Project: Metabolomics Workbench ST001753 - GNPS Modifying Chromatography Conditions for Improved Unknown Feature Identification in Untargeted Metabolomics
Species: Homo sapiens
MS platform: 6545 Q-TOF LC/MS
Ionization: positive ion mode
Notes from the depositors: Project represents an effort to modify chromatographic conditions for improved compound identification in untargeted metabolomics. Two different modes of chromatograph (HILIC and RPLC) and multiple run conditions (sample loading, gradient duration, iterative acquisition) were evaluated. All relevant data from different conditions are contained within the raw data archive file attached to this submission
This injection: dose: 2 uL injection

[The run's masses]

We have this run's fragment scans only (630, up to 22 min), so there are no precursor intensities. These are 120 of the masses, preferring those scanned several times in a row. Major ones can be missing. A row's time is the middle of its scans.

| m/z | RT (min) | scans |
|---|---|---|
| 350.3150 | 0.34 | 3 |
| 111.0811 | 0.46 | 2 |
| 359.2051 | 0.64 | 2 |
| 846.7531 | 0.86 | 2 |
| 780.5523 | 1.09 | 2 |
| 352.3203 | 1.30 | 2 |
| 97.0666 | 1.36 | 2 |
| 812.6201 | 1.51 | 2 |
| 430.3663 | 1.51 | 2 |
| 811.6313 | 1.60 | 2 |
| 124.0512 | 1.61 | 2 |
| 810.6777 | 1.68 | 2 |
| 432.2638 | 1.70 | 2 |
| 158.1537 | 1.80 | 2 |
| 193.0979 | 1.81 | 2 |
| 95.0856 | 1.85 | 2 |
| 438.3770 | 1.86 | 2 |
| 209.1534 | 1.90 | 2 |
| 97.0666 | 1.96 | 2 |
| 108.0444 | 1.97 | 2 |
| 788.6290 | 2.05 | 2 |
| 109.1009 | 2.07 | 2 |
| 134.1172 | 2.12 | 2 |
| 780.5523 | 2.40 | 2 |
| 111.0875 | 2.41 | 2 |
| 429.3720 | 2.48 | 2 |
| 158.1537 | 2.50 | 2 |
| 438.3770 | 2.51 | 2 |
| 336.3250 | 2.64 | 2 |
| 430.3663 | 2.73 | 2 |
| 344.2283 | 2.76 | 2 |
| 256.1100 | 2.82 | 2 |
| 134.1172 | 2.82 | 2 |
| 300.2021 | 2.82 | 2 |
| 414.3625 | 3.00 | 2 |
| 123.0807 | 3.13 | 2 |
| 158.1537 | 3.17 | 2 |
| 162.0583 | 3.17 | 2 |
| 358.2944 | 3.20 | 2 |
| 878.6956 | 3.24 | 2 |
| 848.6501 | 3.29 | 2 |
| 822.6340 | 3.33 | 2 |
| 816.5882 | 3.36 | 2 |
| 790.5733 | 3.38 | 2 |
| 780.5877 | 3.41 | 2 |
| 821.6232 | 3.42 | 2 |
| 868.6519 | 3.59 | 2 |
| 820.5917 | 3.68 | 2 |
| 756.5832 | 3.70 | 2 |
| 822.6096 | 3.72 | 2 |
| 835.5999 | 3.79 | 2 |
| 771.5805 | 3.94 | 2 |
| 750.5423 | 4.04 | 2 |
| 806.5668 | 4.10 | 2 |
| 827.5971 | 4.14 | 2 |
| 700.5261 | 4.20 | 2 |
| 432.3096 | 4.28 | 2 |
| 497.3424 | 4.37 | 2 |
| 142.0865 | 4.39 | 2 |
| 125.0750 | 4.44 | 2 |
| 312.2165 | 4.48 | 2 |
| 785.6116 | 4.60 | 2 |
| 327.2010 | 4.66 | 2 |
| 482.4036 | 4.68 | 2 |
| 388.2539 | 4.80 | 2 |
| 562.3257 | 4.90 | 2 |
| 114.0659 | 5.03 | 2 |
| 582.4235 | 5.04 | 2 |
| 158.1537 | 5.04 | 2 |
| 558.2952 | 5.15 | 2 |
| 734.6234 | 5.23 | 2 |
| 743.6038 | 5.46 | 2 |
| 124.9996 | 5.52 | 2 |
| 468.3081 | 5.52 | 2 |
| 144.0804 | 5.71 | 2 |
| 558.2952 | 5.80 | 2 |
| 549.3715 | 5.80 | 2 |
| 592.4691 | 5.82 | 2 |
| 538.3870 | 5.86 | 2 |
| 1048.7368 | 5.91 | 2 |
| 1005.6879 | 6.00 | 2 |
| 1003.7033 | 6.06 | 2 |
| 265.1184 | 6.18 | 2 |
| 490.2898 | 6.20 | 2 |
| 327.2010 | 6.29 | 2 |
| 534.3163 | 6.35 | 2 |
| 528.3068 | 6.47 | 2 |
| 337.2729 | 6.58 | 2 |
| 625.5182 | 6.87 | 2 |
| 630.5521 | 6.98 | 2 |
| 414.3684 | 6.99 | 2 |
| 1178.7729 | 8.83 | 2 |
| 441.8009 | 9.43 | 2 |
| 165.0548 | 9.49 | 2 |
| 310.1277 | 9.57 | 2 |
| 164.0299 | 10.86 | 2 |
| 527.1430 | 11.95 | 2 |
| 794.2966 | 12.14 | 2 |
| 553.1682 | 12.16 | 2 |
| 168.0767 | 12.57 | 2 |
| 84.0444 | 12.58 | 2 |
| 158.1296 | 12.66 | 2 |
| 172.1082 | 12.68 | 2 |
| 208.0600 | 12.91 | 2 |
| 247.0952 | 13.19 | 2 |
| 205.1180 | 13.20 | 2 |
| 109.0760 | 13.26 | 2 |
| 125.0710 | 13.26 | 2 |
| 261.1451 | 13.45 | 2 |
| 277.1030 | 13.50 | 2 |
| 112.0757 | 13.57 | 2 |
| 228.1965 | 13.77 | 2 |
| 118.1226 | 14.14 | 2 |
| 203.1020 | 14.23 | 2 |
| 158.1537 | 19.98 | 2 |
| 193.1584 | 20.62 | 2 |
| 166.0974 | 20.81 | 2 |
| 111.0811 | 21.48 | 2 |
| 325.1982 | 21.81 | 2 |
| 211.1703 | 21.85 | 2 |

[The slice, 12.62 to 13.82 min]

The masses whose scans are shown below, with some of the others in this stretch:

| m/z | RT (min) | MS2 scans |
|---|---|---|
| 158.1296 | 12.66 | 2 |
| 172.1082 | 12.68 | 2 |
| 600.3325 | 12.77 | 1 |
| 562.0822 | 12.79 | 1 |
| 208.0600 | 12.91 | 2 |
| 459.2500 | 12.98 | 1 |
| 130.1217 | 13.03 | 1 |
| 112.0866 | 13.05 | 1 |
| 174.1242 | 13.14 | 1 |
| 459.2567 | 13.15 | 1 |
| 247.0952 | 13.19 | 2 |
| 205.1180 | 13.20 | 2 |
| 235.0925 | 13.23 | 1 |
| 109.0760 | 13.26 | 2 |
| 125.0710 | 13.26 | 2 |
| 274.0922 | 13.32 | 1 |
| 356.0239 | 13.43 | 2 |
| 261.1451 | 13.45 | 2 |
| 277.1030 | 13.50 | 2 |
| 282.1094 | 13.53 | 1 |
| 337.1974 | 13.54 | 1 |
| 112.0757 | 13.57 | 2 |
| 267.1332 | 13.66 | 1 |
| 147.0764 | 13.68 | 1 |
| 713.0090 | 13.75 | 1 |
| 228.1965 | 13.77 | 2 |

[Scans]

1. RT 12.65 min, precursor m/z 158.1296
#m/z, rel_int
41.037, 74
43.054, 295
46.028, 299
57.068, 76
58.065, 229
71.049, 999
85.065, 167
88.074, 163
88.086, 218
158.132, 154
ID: Tentative composition C7H16N3O+. This scan alone may not settle the call. Confidence 0.73.
Annotated peaks: 88.086 C3H10N3+; 88.074 C4H10NO+; 85.065 C5H9O+; 71.049 C4H7O+; 58.065 C3H8N+; 46.028 CH4NO+; 43.054 C3H7+; 41.037 C3H5+

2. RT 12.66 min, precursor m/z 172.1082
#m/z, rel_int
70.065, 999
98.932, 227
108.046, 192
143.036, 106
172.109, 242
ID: Likely formula C7H13N3O2 ([M+H]+, ion C7H14N3O2+). Confidence 0.86.
Annotated peaks: 172.109 precursor; 70.065 C4H8N+
Candidates, with the chance of each: N-(2-amino-2-oxoethyl)pyrrolidine-2-carboxamide, NC(=O)CNC(=O)C1CCCN1 as [M+H]+, p=12%; Cyclo-prolylglycine, O=C1NCC(=O)N2CCCC12 as [M+NH4]+, p=4%; none of these, p=84%

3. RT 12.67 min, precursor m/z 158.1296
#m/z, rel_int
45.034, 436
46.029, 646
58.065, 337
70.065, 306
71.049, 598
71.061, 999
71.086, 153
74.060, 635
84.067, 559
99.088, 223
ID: Tentative composition C7H16N3O+. This scan alone may not settle the call. Confidence 0.73.
Annotated peaks: 74.060 C3H8NO+; 71.086 C5H11+; 71.061 C3H7N2+; 71.049 C4H7O+; 70.065 C4H8N+; 58.065 C3H8N+; 46.029 CH4NO+; 45.034 C2H5O+

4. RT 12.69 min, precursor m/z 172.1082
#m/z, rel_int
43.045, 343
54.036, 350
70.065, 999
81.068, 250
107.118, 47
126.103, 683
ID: Likely formula C7H13N3O2 ([M+H]+, ion C7H14N3O2+). Confidence 0.90.
Annotated peaks: 126.103 C6H12N3+; 70.065 C4H8N+

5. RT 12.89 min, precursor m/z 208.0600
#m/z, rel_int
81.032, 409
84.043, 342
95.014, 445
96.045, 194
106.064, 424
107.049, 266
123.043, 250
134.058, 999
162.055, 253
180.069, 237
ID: Tentative composition C10H10NO4+. This scan alone may not settle the call.

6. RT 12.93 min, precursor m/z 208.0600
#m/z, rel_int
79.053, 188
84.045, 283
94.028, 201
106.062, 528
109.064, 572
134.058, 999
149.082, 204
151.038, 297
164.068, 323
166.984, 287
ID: Tentative composition C10H10NO4+.

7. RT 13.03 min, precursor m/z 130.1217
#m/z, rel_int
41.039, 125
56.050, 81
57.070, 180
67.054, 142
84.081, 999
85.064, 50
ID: Likely formula C7H15NO ([M+H]+, ion C7H16NO+). Confidence 0.86.
Annotated peaks: 85.064 C5H9O+; 84.081 C5H10N+; 67.054 C5H7+; 57.070 C4H9+; 56.050 C3H6N+; 41.039 C3H5+

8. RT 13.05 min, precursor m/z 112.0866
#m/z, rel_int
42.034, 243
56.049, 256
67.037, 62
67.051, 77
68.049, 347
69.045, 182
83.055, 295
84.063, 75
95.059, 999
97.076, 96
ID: Tentative composition C5H10N3+. Another ion of the same compound would help confirm this. Confidence 0.90.
Annotated peaks: 95.059 C5H7N2+; 69.045 C3H5N2+; 68.049 C4H6N+; 56.049 C3H6N+; 42.034 C2H4N+

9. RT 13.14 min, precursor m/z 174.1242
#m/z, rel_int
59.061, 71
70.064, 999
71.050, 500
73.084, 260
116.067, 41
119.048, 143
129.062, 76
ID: Tentatively NIO, CC(=N)NCCCC(N)C(=O)O (C7H15N3O2, [M+H]+). Confidence 0.61. Likely class: Carboxylic acids and derivatives.
Annotated peaks: 71.050 C4H7O+; 70.064 C4H8N+; 59.061 C2H7N2+
Candidates for C7H15N3O2 [M+H]+, with the chance of each: NIO, CC(=N)NCCCC(N)C(=O)O, p=61%; none of these, p=39%

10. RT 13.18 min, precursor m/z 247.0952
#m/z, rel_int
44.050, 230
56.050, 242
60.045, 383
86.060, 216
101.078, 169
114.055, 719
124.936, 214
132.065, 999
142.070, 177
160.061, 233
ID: By mass alone: 114.055 C5H8NO2+, 86.060 C4H8NO+, 60.045 C2H6NO+, 56.050 C3H6N+, 44.050 C2H6N+. Formula: undetermined. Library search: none.

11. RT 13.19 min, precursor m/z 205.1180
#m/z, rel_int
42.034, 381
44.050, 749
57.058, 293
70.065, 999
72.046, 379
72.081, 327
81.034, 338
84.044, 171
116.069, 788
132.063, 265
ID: Likely formula C8H16N2O4 ([M+H]+, ion C8H17N2O4+). Confidence 0.94. Likely class: Carboxylic acids and derivatives.
Annotated peaks: 84.044 C4H6NO+; 81.034 C5H5O+; 72.081 C4H10N+; 70.065 C4H8N+; 44.050 C2H6N+; 42.034 C2H4N+
Candidates for C8H16N2O4 [M+H]+, with the chance of each: O=CN(CCO)CCN(C=O)CCO, p=34%; none of these, p=66%

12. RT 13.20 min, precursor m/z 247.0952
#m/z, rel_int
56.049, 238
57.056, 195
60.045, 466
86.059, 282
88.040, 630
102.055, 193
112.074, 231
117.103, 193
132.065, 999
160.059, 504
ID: By mass alone: 102.055 C4H8NO2+, 88.040 C3H6NO2+, 86.059 C4H8NO+, 60.045 C2H6NO+, 56.049 C3H6N+. Formula: undetermined. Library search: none.

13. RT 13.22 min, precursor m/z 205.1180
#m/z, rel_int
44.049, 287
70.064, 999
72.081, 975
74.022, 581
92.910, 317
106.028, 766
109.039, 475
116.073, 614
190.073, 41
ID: Likely formula C8H16N2O4 ([M+H]+, ion C8H17N2O4+). Confidence 0.81. Likely class: Carboxylic acids and derivatives.
Annotated peaks: 109.039 C5H5N2O+; 106.028 C6H4NO+; 72.081 C4H10N+; 70.064 C4H8N+; 44.049 C2H6N+

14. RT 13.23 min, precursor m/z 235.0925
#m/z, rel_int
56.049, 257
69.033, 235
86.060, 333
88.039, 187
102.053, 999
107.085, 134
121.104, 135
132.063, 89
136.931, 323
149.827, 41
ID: Likely formula C8H14N2O6 ([M+H]+, ion C8H15N2O6+).

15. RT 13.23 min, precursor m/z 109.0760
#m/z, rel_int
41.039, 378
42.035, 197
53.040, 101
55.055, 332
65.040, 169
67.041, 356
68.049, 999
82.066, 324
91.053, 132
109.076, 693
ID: Composition C6H9N2+; not identified further. Confidence 1.00.
Annotated peaks: 109.076 precursor; 82.066 C5H8N+; 68.049 C4H6N+; 55.055 C4H7+; 53.040 C4H5+; 42.035 C2H4N+; 41.039 C3H5+

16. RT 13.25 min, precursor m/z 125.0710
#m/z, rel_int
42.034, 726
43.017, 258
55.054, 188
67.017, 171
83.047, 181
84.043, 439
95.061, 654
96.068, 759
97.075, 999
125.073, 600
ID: Neutral losses: CO to 97.075, CH2O to 95.061. Candidate ion formulas, none certain: C6H9N2O+, score 0.88. The first would be C6H8N2O as [M+H]+. Under C6H9N2O+: peaks explained: 97.075 C5H9N2+, 95.061 C5H7N2+, 84.043 C4H6NO+, 67.017 C4H3O+, 55.054 C4H7+, 43.017 C2H3O+, 42.034 C2H4N+. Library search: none.

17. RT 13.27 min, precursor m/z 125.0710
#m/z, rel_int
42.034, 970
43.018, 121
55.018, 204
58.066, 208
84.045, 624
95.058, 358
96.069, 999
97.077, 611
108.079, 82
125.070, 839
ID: Tentative composition C6H9N2O+. May be an in-source fragment. Confidence 0.58.
Annotated peaks: 125.070 precursor; 97.077 C5H9N2+; 84.045 C4H6NO+; 58.066 C3H8N+; 55.018 C3H3O+; 43.018 C2H3O+; 42.034 C2H4N+

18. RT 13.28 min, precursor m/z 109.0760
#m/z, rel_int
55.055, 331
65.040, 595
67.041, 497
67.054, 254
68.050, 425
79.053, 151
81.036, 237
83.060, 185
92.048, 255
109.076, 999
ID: Composition C6H9N2+; not identified further. Confidence 1.00.
Annotated peaks: 109.076 precursor; 83.060 C4H7N2+; 68.050 C4H6N+; 67.054 C5H7+; 65.040 C5H5+; 55.055 C4H7+

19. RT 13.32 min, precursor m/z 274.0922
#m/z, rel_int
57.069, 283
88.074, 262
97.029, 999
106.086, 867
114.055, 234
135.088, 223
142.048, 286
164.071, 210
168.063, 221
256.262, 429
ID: Tentative composition C11H16NO7+. Confidence 0.59.
Annotated peaks: 164.071 C9H10NO2+; 114.055 C5H8NO2+; 106.086 C4H12NO2+; 97.029 C5H5O2+; 88.074 C4H10NO+; 57.069 C4H9+

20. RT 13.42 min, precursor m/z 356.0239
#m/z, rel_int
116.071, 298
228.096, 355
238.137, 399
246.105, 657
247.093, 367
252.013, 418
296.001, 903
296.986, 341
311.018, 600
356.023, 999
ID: Neutral losses: C2H4O2 to 296.001. By mass alone: 116.071 C5H10NO2+. Formula: undetermined. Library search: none.

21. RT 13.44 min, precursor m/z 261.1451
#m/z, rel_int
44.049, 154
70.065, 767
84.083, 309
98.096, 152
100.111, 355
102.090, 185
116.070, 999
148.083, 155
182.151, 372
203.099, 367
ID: Likely formula C11H20N2O5 ([M+H]+, ion C11H21N2O5+). Confidence 0.74. Likely class: Carboxylic acids and derivatives. This scan alone may not settle the call.
Annotated peaks: 116.070 C5H10NO2+; 100.111 C6H14N+; 98.096 C6H12N+; 70.065 C4H8N+; 44.049 C2H6N+

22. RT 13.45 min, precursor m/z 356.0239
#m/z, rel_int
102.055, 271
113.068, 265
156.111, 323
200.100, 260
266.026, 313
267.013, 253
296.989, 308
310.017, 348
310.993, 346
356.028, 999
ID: Neutral losses: CH2O2 to 310.017. By mass alone: 102.055 C4H8NO2+. Formula: undetermined. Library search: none.

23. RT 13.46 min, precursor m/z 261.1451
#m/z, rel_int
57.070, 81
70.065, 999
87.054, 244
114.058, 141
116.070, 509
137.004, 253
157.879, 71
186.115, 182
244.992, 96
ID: Likely formula C11H20N2O5 ([M+H]+, ion C11H21N2O5+). Confidence 0.80. Likely class: Carboxylic acids and derivatives.
Annotated peaks: 116.070 C5H10NO2+; 70.065 C4H8N+; 57.070 C4H9+

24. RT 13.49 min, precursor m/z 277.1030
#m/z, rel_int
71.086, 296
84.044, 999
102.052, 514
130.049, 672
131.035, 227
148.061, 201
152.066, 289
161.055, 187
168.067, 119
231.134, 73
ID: Likely formula C10H16N2O7 ([M+H]+, ion C10H17N2O7+). Confidence 0.93. Likely class: Carboxylic acids and derivatives.
Annotated peaks: 161.055 C5H9N2O4+; 148.061 C5H10NO4+; 130.049 C5H8NO3+; 84.044 C4H6NO+; 71.086 C5H11+
Candidates for C10H16N2O7 [M+H]+, with the chance of each: .gamma.-Glutamyl-L-glutamic Acid, NC(CCC(=O)NC(CCC(=O)O)C(=O)O)C(=O)O, p=16%; Glu-glu, NC(CCC(=O)O)C(=O)NC(CCC(=O)O)C(=O)O, p=7%; none of these, p=77%

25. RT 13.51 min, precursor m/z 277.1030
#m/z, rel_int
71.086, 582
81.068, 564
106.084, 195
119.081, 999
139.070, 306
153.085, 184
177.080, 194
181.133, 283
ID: Composition C10H17N2O7+; not identified further. This scan alone may not settle the call.

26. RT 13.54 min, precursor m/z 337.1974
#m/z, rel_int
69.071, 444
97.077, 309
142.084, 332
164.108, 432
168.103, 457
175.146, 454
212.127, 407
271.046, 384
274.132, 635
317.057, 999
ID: Neutral losses: C6H10O5 to 175.146. By mass alone: 164.108 C10H14NO+, 97.077 C5H9N2+. Formula: undetermined. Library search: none.

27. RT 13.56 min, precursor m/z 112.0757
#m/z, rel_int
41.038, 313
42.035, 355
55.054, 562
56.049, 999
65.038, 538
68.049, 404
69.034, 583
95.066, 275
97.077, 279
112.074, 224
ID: Likely formula C6H9NO ([M+H]+, ion C6H10NO+). Confidence 0.76.
Annotated peaks: 69.034 C4H5O+; 68.049 C4H6N+; 65.038 C5H5+; 56.049 C3H6N+; 55.054 C4H7+; 42.035 C2H4N+; 41.038 C3H5+

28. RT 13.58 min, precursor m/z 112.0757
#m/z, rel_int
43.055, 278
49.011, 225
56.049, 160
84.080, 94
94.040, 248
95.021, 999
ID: Likely formula C6H9NO ([M+H]+, ion C6H10NO+). Some main peaks are unassigned, so the spectrum may be mixed.

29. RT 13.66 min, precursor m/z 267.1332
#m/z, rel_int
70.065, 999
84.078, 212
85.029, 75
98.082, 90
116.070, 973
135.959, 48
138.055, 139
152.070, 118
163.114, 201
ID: By mass alone: 116.070 C5H10NO2+, 85.029 C4H5O2+, 70.065 C4H8N+. Often a marker: 70.065 (proline immonium); isomers are possible. Candidate ion formulas, none certain: C13H19N2O4+, score 0.32. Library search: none.

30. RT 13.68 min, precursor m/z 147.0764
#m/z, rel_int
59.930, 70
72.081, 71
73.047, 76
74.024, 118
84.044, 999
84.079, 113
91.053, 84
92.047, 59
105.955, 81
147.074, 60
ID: Tentatively Glutamine, NC(=O)CCC(N)C(=O)O (C5H10N2O3, [M+H]+). Confidence 0.52.
Annotated peaks: 84.044 C4H6NO+; 74.024 C2H4NO2+; 72.081 C4H10N+
Candidates for C5H10N2O3 [M+H]+, with the chance of each: Glutamine, NC(=O)CCC(N)C(=O)O, p=52%; none of these, p=48%

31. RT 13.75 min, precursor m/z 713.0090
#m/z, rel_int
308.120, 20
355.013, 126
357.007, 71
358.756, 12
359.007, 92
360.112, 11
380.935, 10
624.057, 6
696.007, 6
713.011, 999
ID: Possibly a dimer of the ion at 357.007. Candidate ion formulas, none certain: C24H18NaO24+, score 0.08. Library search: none.

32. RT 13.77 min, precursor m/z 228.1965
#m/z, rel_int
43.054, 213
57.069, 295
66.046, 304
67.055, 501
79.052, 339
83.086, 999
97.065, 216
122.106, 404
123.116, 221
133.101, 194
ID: Composition C13H26NO2+; not identified further. Confidence 0.95.
Annotated peaks: 133.101 C10H13+; 123.116 C9H15+; 97.065 C6H9O+; 83.086 C6H11+; 67.055 C5H7+; 57.069 C4H9+; 43.054 C3H7+

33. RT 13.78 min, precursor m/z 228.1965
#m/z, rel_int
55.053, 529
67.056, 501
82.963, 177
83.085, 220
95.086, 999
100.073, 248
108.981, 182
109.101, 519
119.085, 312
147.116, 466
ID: Composition C13H26NO2+; not identified further. Confidence 1.00.
Annotated peaks: 147.116 C11H15+; 119.085 C9H11+; 109.101 C8H13+; 95.086 C7H11+; 83.085 C6H11+; 55.053 C4H7+

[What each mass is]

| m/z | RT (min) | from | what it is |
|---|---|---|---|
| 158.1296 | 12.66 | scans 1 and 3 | tentatively C7H16N3O+ |
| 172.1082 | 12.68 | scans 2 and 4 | probably C7H13N3O2 [M+H]+ |
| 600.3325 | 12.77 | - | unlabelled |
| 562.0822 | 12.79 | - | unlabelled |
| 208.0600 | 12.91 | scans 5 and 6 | tentatively C10H10NO4+ |
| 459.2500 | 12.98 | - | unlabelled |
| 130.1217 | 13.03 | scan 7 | probably C7H15NO [M+H]+ |
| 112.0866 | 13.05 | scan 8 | tentatively C5H10N3+ |
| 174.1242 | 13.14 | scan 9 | tentatively NIO, C7H15N3O2 [M+H]+ |
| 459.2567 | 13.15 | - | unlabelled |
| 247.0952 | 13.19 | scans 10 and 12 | unlabelled |
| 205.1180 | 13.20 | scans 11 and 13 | probably C8H16N2O4 [M+H]+ |
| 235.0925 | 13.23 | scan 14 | probably C8H14N2O6 [M+H]+ |
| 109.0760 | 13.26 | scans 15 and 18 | C6H9N2+ |
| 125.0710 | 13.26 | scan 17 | tentatively C6H9N2O+ |
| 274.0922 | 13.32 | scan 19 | tentatively C11H16NO7+ |
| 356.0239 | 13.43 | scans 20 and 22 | unlabelled |
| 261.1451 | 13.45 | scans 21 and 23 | probably C11H20N2O5 [M+H]+ |
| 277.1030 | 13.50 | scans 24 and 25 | probably C10H16N2O7 [M+H]+ |
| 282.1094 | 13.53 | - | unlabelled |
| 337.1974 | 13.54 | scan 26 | unlabelled |
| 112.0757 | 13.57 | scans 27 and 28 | probably C6H9NO [M+H]+ |
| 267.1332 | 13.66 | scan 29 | unlabelled |
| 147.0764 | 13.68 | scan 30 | tentatively Glutamine, C5H10N2O3 [M+H]+ |
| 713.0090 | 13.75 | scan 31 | unlabelled |
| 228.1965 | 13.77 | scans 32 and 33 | C13H26NO2+ |